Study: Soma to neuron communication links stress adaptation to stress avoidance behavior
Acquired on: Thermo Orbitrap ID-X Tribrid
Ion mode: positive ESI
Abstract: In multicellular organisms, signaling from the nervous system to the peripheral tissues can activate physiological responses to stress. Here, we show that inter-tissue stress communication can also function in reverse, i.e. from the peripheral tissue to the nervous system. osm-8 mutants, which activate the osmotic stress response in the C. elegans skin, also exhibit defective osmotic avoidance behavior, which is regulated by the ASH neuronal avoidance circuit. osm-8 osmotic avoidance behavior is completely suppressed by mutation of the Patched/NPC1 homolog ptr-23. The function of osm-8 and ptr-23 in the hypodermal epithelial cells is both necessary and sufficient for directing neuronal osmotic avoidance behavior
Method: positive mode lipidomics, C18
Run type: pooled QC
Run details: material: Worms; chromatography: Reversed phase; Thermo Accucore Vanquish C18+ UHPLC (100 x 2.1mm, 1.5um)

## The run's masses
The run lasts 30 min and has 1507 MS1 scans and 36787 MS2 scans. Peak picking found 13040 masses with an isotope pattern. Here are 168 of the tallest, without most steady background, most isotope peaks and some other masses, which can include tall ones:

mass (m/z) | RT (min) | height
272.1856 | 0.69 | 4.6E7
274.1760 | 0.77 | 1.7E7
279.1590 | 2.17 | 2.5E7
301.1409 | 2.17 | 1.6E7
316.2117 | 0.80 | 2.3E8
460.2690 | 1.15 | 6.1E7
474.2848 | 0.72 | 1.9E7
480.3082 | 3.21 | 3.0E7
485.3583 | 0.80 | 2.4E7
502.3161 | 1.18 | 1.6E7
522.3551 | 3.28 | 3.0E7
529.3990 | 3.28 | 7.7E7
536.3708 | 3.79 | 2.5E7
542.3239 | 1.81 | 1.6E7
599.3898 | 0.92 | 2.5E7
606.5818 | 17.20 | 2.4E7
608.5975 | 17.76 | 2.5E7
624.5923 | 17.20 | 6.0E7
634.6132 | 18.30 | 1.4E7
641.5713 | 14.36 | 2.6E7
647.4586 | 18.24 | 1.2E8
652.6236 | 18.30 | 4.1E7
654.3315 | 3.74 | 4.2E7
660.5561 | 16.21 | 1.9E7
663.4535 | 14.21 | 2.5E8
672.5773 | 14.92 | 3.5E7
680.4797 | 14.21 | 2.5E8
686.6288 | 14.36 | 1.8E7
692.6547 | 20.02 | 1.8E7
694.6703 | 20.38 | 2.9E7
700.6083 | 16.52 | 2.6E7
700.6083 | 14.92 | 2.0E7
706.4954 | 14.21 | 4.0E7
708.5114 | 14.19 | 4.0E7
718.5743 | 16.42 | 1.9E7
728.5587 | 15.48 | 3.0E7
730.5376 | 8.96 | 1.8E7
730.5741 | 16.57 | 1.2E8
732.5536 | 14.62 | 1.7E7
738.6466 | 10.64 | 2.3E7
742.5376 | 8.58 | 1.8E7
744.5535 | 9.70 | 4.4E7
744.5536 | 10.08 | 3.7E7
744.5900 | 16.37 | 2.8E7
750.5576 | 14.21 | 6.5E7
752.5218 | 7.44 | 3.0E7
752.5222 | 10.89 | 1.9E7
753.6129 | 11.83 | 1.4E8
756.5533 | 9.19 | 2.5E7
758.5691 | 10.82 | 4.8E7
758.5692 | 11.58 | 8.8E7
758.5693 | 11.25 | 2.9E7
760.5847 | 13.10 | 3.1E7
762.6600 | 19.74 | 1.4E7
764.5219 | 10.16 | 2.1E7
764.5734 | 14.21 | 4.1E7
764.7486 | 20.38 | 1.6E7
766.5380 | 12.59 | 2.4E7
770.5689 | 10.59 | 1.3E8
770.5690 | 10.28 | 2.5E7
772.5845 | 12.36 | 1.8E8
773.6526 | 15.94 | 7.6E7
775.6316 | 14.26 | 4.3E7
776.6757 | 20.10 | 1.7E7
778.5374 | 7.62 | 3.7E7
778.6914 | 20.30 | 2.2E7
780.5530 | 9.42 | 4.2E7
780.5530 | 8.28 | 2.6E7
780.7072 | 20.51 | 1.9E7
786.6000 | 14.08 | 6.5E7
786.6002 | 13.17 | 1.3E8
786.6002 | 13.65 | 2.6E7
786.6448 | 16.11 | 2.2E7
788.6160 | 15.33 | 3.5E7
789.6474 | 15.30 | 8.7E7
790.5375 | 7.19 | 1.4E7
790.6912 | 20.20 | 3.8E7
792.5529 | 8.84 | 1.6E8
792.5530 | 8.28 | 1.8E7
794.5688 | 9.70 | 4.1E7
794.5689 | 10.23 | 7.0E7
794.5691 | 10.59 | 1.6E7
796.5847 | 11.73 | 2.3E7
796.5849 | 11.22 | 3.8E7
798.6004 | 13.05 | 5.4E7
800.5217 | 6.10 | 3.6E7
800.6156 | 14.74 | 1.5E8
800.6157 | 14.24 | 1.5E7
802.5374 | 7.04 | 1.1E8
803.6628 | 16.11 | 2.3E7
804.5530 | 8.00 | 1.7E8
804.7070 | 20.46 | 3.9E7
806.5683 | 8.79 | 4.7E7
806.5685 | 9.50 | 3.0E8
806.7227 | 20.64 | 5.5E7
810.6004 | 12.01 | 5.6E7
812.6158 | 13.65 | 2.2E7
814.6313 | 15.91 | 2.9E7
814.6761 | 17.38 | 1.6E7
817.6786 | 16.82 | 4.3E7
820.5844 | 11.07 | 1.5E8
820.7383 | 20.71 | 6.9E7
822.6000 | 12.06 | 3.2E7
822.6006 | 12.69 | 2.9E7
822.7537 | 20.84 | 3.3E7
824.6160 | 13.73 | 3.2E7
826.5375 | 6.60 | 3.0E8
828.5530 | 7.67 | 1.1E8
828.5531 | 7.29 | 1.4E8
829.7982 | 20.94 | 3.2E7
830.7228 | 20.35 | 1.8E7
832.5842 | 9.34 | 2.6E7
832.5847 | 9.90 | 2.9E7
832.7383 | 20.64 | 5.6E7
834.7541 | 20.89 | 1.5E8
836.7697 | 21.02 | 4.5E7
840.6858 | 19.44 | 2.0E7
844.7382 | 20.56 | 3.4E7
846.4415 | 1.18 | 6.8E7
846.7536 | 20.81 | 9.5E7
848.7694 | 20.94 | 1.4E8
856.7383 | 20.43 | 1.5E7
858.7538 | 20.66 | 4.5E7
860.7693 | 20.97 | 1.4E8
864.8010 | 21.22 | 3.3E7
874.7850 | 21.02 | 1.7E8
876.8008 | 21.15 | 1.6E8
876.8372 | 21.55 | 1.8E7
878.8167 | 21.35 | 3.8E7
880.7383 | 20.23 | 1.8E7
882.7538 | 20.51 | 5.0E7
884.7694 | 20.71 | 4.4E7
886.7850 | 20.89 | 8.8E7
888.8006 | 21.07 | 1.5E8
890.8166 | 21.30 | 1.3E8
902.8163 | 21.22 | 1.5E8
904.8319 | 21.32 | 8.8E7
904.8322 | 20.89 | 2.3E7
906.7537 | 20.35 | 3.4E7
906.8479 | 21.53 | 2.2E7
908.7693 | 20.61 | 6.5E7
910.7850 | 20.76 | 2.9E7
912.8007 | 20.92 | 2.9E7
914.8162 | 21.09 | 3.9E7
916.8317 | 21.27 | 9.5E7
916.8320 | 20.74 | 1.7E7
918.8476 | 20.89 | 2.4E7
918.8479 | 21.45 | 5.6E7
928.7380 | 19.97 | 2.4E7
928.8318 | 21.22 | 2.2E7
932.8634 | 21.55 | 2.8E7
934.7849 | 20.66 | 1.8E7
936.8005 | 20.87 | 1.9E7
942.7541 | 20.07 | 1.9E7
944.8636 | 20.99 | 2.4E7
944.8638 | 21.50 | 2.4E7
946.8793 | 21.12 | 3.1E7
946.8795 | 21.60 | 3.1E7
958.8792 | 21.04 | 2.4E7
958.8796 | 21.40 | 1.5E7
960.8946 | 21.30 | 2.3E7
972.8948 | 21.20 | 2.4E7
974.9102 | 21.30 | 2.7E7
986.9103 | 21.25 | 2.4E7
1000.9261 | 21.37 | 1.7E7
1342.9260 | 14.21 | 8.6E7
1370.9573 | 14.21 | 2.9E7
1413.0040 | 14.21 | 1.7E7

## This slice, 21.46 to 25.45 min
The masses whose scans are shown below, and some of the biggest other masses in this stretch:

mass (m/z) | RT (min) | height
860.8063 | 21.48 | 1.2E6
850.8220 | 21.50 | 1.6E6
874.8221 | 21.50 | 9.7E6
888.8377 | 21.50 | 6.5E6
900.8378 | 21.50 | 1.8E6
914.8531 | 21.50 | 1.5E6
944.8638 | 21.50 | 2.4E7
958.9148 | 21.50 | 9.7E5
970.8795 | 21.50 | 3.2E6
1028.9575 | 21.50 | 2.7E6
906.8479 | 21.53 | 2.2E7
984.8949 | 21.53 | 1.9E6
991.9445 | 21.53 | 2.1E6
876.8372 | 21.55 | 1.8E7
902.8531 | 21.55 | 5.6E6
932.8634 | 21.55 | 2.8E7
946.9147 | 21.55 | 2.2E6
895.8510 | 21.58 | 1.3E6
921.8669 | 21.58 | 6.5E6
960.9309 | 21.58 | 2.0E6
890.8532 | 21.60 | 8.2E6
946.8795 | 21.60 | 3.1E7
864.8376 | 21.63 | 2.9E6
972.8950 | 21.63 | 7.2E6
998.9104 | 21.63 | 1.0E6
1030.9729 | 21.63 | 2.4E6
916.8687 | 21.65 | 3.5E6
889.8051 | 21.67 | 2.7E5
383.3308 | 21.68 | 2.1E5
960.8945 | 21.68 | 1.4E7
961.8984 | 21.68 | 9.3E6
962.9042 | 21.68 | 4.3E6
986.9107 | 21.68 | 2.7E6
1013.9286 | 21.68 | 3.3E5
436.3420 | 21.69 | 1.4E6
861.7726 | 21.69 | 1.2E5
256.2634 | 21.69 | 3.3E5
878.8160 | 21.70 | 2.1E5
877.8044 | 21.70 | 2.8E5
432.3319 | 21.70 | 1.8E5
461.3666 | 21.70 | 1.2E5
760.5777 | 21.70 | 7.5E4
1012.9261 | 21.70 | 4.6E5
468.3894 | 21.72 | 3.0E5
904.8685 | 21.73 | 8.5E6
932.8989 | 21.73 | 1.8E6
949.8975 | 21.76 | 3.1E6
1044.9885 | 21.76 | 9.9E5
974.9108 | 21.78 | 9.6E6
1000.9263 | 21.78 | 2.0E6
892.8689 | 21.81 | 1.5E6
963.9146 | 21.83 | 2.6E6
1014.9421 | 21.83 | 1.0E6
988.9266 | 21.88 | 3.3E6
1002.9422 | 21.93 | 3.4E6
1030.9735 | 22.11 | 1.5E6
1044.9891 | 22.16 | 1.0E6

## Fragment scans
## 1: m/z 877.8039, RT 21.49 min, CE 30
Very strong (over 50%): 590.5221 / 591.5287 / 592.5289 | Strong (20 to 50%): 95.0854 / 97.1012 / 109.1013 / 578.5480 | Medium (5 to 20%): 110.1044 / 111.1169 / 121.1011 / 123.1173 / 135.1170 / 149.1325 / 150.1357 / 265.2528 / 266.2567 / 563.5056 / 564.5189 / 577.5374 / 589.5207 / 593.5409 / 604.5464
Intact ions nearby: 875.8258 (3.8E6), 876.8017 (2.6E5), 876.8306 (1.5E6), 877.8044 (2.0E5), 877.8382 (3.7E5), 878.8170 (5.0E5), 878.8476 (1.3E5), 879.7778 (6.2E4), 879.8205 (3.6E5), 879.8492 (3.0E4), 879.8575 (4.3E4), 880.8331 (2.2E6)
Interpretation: Ion formula C55H106NO6+; adduct and structure open. The selected precursor is its M+1 isotope peak. Confidence 0.98. The spectrum may be mixed.

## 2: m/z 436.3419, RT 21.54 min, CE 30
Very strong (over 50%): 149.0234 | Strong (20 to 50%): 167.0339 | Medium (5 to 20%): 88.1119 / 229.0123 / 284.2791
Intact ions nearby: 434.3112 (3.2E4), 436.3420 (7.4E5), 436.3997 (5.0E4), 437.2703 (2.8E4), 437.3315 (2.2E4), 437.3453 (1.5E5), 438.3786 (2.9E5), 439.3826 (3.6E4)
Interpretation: Ion formula C26H46NO4+; adduct and structure open. Confidence 0.91.
Peaks: 149.0234 = C8H5O3+; 167.0339 = C8H7O4+
Possible structures for C26H42O4 [M+NH4]+ (probability): 0.09 Dinonyl phthalate, CCCCCCCCCOC(=O)c1ccccc1C(=O)OCCCCCCCCC; 0.05 2-octadecoxycarbonylbenzoic acid, CCCCCCCCCCCCCCCCCCOC(=O)c1ccccc1C(=O)O; 0.86 something else

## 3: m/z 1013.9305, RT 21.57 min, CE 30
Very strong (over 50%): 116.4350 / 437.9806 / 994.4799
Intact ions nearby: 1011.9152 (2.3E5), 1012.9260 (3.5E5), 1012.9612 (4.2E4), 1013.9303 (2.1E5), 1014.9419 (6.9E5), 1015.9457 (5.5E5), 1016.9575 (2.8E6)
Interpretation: Best ion formula, uncertain: C65H122NO6+. The selected precursor is its M+1 isotope peak.

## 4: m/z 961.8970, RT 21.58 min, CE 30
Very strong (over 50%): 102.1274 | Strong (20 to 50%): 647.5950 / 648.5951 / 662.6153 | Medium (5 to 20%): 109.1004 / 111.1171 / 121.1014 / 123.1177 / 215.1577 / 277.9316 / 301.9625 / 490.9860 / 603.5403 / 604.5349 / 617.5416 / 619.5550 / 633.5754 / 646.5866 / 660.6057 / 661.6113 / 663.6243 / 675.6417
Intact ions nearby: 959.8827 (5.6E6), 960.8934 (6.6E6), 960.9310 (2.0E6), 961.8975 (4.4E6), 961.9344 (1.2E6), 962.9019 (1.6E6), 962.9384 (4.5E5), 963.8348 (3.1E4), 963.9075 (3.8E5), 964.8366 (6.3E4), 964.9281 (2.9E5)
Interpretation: Ion formula C61H118NO6+; adduct and structure open. The selected precursor is its M+1 isotope peak. Confidence 0.95.

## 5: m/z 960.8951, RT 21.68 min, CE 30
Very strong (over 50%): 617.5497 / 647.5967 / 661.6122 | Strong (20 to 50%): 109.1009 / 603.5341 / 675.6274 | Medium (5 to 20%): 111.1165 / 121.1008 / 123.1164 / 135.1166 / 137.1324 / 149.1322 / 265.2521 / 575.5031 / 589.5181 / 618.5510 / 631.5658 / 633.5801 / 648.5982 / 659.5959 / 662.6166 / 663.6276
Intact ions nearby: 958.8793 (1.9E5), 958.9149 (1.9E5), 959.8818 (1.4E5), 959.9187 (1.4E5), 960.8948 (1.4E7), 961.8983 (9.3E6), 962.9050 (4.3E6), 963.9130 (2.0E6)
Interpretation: Level 3: TG 58:2 | C61H114O6 | [M+NH4]+. Only the total of carbons and double bonds is known.
Peaks: 109.1009 = C8H13+; 111.1165 = C8H15+; 121.1008 = C9H13+; 123.1164 = C9H15+; 135.1166 = C10H15+; 137.1324 = C10H17+; 149.1322 = C11H17+; 265.2521 = C18H33O+; 575.5031 = C37H67O4+; 589.5181 = C38H69O4+; 603.5341 = C39H71O4+; 617.5497 = C40H73O4+; 631.5658 = C41H75O4+; 633.5801 = C41H77O4+; 647.5967 = C42H79O4+; 659.5959 = C43H79O4+; 661.6122 = C43H81O4+; 663.6276 = C43H83O4+; 675.6274 = C44H83O4+

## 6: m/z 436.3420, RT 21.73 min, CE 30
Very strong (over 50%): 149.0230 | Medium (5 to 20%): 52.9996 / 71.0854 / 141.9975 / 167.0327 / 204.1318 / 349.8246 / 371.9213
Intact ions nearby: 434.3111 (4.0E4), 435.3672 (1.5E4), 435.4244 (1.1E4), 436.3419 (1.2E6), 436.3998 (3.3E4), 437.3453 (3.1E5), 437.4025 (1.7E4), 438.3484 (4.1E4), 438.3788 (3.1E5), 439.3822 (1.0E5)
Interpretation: C26H46NO4+; most likely C26H42O4 as [M+NH4]+. No structure assigned. Confidence 0.91.
Peaks: 71.0854 = C5H11+; 149.0230 = C8H5O3+; 167.0327 = C8H7O4+
Possible structures for C26H42O4 [M+NH4]+ (probability): 0.11 Dinonyl phthalate, CCCCCCCCCOC(=O)c1ccccc1C(=O)OCCCCCCCCC; 0.05 Octyl decyl phthalate, CCCCCCCCCCOC(=O)c1ccccc1C(=O)OCCCCCCCC; 0.04 1-O-heptyl 2-O-undecyl benzene-1,2-dicarboxylate, CCCCCCCCCCCOC(=O)c1ccccc1C(=O)OCCCCCCC; 0.03 bis(2-ethylheptyl) benzene-1,2-dicarboxylate, CCCCCC(CC)COC(=O)c1ccccc1C(=O)OCC(CC)CCCCC; 0.77 something else

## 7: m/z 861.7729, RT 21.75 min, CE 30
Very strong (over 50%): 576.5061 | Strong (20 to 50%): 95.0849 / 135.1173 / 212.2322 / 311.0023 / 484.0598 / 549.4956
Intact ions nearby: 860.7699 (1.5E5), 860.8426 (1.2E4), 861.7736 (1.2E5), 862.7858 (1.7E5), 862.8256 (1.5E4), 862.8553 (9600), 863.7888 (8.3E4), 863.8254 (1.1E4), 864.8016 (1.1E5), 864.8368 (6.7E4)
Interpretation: Ion formula C54H102NO6+; adduct and structure open. The selected precursor is its M+1 isotope peak.

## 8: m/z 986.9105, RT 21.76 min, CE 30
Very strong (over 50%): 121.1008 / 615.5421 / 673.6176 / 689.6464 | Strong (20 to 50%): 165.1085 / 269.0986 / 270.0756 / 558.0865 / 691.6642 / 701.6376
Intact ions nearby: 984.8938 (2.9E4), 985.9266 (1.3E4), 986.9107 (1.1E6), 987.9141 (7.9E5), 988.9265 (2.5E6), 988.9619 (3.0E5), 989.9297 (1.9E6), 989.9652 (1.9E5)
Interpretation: Ion formula C63H120NO6+; adduct and structure open.

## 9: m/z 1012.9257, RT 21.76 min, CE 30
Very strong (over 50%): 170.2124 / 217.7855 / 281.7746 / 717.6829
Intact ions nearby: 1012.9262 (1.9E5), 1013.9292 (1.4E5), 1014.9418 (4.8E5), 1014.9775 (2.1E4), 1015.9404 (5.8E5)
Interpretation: Best ion formula, uncertain: C65H122NO6+. This scan alone may not settle the call. Much of the strong signal is not assigned to this ion.

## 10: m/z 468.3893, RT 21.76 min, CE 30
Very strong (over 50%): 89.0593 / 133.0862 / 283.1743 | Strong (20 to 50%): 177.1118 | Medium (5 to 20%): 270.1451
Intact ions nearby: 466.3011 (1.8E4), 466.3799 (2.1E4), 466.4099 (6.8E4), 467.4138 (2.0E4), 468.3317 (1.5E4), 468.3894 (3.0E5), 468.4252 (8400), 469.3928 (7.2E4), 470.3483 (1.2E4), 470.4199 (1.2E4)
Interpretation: C24H54NO7+; most likely C24H50O7 as [M+NH4]+. No structure assigned. Confidence 0.77. Class: Organooxygen compounds.
Peaks: 283.1743 = C12H27O7+
Possible structures for C24H50O7 [M+NH4]+ (probability): 0.14 Hexaethylene glycol monododecyl ether, CCCCCCCCCCCCOCCOCCOCCOCCOCCOCCO; 0.10 CCCCCCCCCCC(C)OCCOCCOCCOCCOCCOCCO (in silico); 0.05 CC(C)CC(C)CC(CC(C)C)OCCOCCOCCOCCOCCOCCO; 0.71 something else

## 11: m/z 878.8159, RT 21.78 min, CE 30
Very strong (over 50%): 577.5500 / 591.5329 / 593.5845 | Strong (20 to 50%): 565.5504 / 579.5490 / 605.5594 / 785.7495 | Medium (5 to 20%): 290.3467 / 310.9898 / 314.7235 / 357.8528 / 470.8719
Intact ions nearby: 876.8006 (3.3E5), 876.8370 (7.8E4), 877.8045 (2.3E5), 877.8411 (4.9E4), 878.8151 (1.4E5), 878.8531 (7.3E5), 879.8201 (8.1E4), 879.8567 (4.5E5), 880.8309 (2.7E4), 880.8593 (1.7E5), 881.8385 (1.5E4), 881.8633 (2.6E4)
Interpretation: Best ion formula, uncertain: C55H108NO6+. The spectrum may be mixed.

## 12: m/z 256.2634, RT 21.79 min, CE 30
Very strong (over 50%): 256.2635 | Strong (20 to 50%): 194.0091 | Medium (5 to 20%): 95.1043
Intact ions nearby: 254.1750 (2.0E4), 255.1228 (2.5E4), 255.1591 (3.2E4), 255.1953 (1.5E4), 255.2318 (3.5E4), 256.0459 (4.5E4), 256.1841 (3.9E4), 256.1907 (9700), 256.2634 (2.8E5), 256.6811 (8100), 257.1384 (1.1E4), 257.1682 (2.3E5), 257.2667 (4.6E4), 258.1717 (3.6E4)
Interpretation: Best ion formula, uncertain: C16H34NO+. This scan alone may not settle the call.

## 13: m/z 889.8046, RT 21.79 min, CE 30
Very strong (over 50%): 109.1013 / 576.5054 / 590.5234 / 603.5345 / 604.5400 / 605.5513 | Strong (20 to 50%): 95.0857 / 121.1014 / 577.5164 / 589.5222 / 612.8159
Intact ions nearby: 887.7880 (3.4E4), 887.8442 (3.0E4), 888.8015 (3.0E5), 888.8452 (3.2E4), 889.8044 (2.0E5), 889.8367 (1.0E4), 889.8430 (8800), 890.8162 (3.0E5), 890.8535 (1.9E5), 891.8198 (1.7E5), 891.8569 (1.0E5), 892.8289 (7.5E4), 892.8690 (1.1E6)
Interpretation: Best ion formula, uncertain: C56H106NO6+.

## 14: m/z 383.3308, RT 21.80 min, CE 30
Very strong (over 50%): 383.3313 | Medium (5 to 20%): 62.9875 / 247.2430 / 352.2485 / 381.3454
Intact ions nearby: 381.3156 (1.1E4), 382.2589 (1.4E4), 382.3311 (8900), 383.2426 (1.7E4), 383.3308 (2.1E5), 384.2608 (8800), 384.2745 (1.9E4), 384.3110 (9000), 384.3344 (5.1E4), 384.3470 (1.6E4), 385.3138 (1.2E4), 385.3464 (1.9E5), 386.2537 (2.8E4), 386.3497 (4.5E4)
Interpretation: Best ion formula, uncertain: C27H43O+. This scan alone may not settle the call.

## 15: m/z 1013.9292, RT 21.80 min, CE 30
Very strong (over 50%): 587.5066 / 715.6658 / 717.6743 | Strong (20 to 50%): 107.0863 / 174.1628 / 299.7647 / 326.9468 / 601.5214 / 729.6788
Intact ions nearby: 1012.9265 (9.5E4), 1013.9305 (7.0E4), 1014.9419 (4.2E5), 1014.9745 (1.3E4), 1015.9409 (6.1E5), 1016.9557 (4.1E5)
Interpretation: Best ion formula, uncertain: C65H122NO6+. The selected precursor is its M+1 isotope peak.

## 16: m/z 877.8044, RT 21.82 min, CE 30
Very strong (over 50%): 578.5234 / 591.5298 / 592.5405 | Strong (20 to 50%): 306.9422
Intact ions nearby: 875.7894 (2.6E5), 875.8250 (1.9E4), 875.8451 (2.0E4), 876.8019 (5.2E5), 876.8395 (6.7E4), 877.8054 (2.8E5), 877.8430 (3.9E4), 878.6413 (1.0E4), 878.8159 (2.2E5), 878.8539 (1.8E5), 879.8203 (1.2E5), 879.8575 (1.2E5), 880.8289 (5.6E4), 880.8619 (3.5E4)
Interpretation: Best ion formula, uncertain: C55H106NO6+. The selected precursor is its M+1 isotope peak.

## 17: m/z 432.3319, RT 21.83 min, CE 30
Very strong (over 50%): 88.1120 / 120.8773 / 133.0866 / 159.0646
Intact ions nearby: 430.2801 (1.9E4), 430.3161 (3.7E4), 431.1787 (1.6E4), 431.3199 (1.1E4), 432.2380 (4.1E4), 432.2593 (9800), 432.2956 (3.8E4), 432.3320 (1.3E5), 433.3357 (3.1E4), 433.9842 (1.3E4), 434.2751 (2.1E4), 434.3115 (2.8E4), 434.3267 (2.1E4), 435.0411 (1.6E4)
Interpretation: Best ion formula, uncertain: C23H46NO6+. This scan alone may not settle the call. Confidence 0.88.
Peaks: 159.0646 = C7H11O4+

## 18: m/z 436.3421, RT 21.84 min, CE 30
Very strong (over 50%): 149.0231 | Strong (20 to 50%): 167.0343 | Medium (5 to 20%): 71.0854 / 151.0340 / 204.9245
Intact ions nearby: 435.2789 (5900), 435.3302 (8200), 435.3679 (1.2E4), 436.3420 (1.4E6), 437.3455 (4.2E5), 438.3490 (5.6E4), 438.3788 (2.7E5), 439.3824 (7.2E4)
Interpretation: C26H46NO4+; most likely C26H42O4 as [M+NH4]+. No structure assigned. Confidence 0.93.
Peaks: 71.0854 = C5H11+; 149.0231 = C8H5O3+; 167.0343 = C8H7O4+
Possible structures for C26H42O4 [M+NH4]+ (probability): 0.11 Dinonyl phthalate, CCCCCCCCCOC(=O)c1ccccc1C(=O)OCCCCCCCCC; 0.05 Octyl decyl phthalate, CCCCCCCCCCOC(=O)c1ccccc1C(=O)OCCCCCCCC; 0.04 1-O-heptyl 2-O-undecyl benzene-1,2-dicarboxylate, CCCCCCCCCCCOC(=O)c1ccccc1C(=O)OCCCCCCC; 0.03 bis(2-ethylheptyl) benzene-1,2-dicarboxylate, CCCCCC(CC)COC(=O)c1ccccc1C(=O)OCC(CC)CCCCC; 0.77 something else

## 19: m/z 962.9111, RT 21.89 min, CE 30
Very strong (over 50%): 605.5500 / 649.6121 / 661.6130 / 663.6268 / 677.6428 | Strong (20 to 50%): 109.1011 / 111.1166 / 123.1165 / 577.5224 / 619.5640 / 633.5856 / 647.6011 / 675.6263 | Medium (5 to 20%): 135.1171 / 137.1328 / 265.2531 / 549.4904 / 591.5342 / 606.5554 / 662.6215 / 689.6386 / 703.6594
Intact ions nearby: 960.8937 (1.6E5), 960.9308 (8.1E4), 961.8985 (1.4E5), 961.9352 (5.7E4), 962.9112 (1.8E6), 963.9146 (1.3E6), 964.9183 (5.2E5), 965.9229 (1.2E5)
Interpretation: [M+NH4]+ of TG 58:1, C61H116O6 (rule-based lipid annotation). Only the total of carbons and double bonds is known.
Peaks: 109.1011 = C8H13+; 111.1166 = C8H15+; 123.1165 = C9H15+; 135.1171 = C10H15+; 137.1328 = C10H17+; 591.5342 = C38H71O4+; 605.5500 = C39H73O4+; 619.5640 = C40H75O4+; 649.6121 = C42H81O4+; 661.6130 = C43H81O4+; 663.6268 = C43H83O4+; 675.6263 = C44H83O4+; 677.6428 = C44H85O4+; 703.6594 = C46H87O4+

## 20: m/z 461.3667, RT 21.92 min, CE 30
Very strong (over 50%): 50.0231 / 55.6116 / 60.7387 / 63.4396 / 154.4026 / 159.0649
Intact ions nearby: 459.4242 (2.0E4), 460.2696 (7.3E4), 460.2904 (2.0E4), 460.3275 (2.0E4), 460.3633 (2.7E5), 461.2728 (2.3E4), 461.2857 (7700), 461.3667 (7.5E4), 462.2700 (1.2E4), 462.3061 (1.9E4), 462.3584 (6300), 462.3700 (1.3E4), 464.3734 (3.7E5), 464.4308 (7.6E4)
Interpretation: Ion formula C25H50NO6+; adduct and structure open. The selected precursor is its M+1 isotope peak.

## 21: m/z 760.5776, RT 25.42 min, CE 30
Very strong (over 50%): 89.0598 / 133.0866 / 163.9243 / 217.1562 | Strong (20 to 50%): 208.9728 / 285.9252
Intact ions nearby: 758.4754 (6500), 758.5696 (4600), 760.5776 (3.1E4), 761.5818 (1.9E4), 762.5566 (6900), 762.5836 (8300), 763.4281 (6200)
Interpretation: Best ion formula, uncertain: C38H82NO13+. Much of the strong signal is not assigned to this ion.

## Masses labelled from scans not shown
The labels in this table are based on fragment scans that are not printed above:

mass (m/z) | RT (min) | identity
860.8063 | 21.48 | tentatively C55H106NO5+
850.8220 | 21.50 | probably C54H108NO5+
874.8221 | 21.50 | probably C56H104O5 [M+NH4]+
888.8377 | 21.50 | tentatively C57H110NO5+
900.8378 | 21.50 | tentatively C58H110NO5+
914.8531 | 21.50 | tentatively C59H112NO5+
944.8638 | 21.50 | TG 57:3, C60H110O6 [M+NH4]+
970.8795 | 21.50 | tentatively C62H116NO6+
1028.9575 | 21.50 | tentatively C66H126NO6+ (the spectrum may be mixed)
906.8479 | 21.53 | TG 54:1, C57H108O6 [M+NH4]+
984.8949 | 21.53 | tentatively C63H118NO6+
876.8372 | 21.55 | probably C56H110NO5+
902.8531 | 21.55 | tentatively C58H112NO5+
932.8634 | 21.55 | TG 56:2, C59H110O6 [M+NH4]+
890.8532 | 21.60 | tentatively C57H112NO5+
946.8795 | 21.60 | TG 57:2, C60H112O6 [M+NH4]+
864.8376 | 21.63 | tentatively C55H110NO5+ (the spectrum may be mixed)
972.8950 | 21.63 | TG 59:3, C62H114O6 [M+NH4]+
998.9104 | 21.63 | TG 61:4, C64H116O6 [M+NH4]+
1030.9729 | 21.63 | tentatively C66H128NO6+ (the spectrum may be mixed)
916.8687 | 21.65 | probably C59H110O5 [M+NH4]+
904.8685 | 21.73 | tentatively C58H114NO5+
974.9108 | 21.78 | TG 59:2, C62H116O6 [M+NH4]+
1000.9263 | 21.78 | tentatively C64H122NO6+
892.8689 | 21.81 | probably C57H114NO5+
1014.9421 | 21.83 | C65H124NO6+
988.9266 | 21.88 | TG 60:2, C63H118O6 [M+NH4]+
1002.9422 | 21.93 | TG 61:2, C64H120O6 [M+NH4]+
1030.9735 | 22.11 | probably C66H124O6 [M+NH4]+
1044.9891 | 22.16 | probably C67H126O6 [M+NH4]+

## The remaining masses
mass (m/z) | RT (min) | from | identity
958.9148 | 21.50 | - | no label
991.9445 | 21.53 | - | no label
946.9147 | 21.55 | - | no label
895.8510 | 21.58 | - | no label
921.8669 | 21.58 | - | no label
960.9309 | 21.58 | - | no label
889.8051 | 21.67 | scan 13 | perhaps an isotope peak of C56H106NO6+
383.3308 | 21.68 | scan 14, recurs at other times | tentatively C27H43O+ (perhaps background, or a peak's tail)
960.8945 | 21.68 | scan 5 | TG 58:2, C61H114O6 [M+NH4]+
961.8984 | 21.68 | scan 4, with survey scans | probably an isotope peak of 960.8945
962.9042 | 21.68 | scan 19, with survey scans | probably an isotope peak of 960.8945, and not the ion that its scan alone suggests
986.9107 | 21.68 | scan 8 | probably C63H120NO6+
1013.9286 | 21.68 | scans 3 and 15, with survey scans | probably an isotope peak of 1012.9261
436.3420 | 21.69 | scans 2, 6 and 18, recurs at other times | probably C26H42O4 [M+NH4]+ (perhaps background, or a peak's tail)
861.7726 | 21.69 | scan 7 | perhaps an isotope peak of C54H102NO6+
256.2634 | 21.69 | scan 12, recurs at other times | tentatively C16H34NO+ (perhaps background, or a peak's tail)
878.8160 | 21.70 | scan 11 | tentatively C55H108NO6+ (the spectrum may be mixed)
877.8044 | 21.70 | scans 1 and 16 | perhaps an isotope peak of C55H106NO6+
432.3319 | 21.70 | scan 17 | tentatively C23H46NO6+
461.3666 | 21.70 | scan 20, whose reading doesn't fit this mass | no label
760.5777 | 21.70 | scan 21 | tentatively C38H82NO13+ (the spectrum may be mixed)
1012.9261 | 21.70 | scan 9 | tentatively C65H122NO6+ (the spectrum may be mixed)
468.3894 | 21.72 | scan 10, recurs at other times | probably C24H50O7 [M+NH4]+ (perhaps background, or a peak's tail)
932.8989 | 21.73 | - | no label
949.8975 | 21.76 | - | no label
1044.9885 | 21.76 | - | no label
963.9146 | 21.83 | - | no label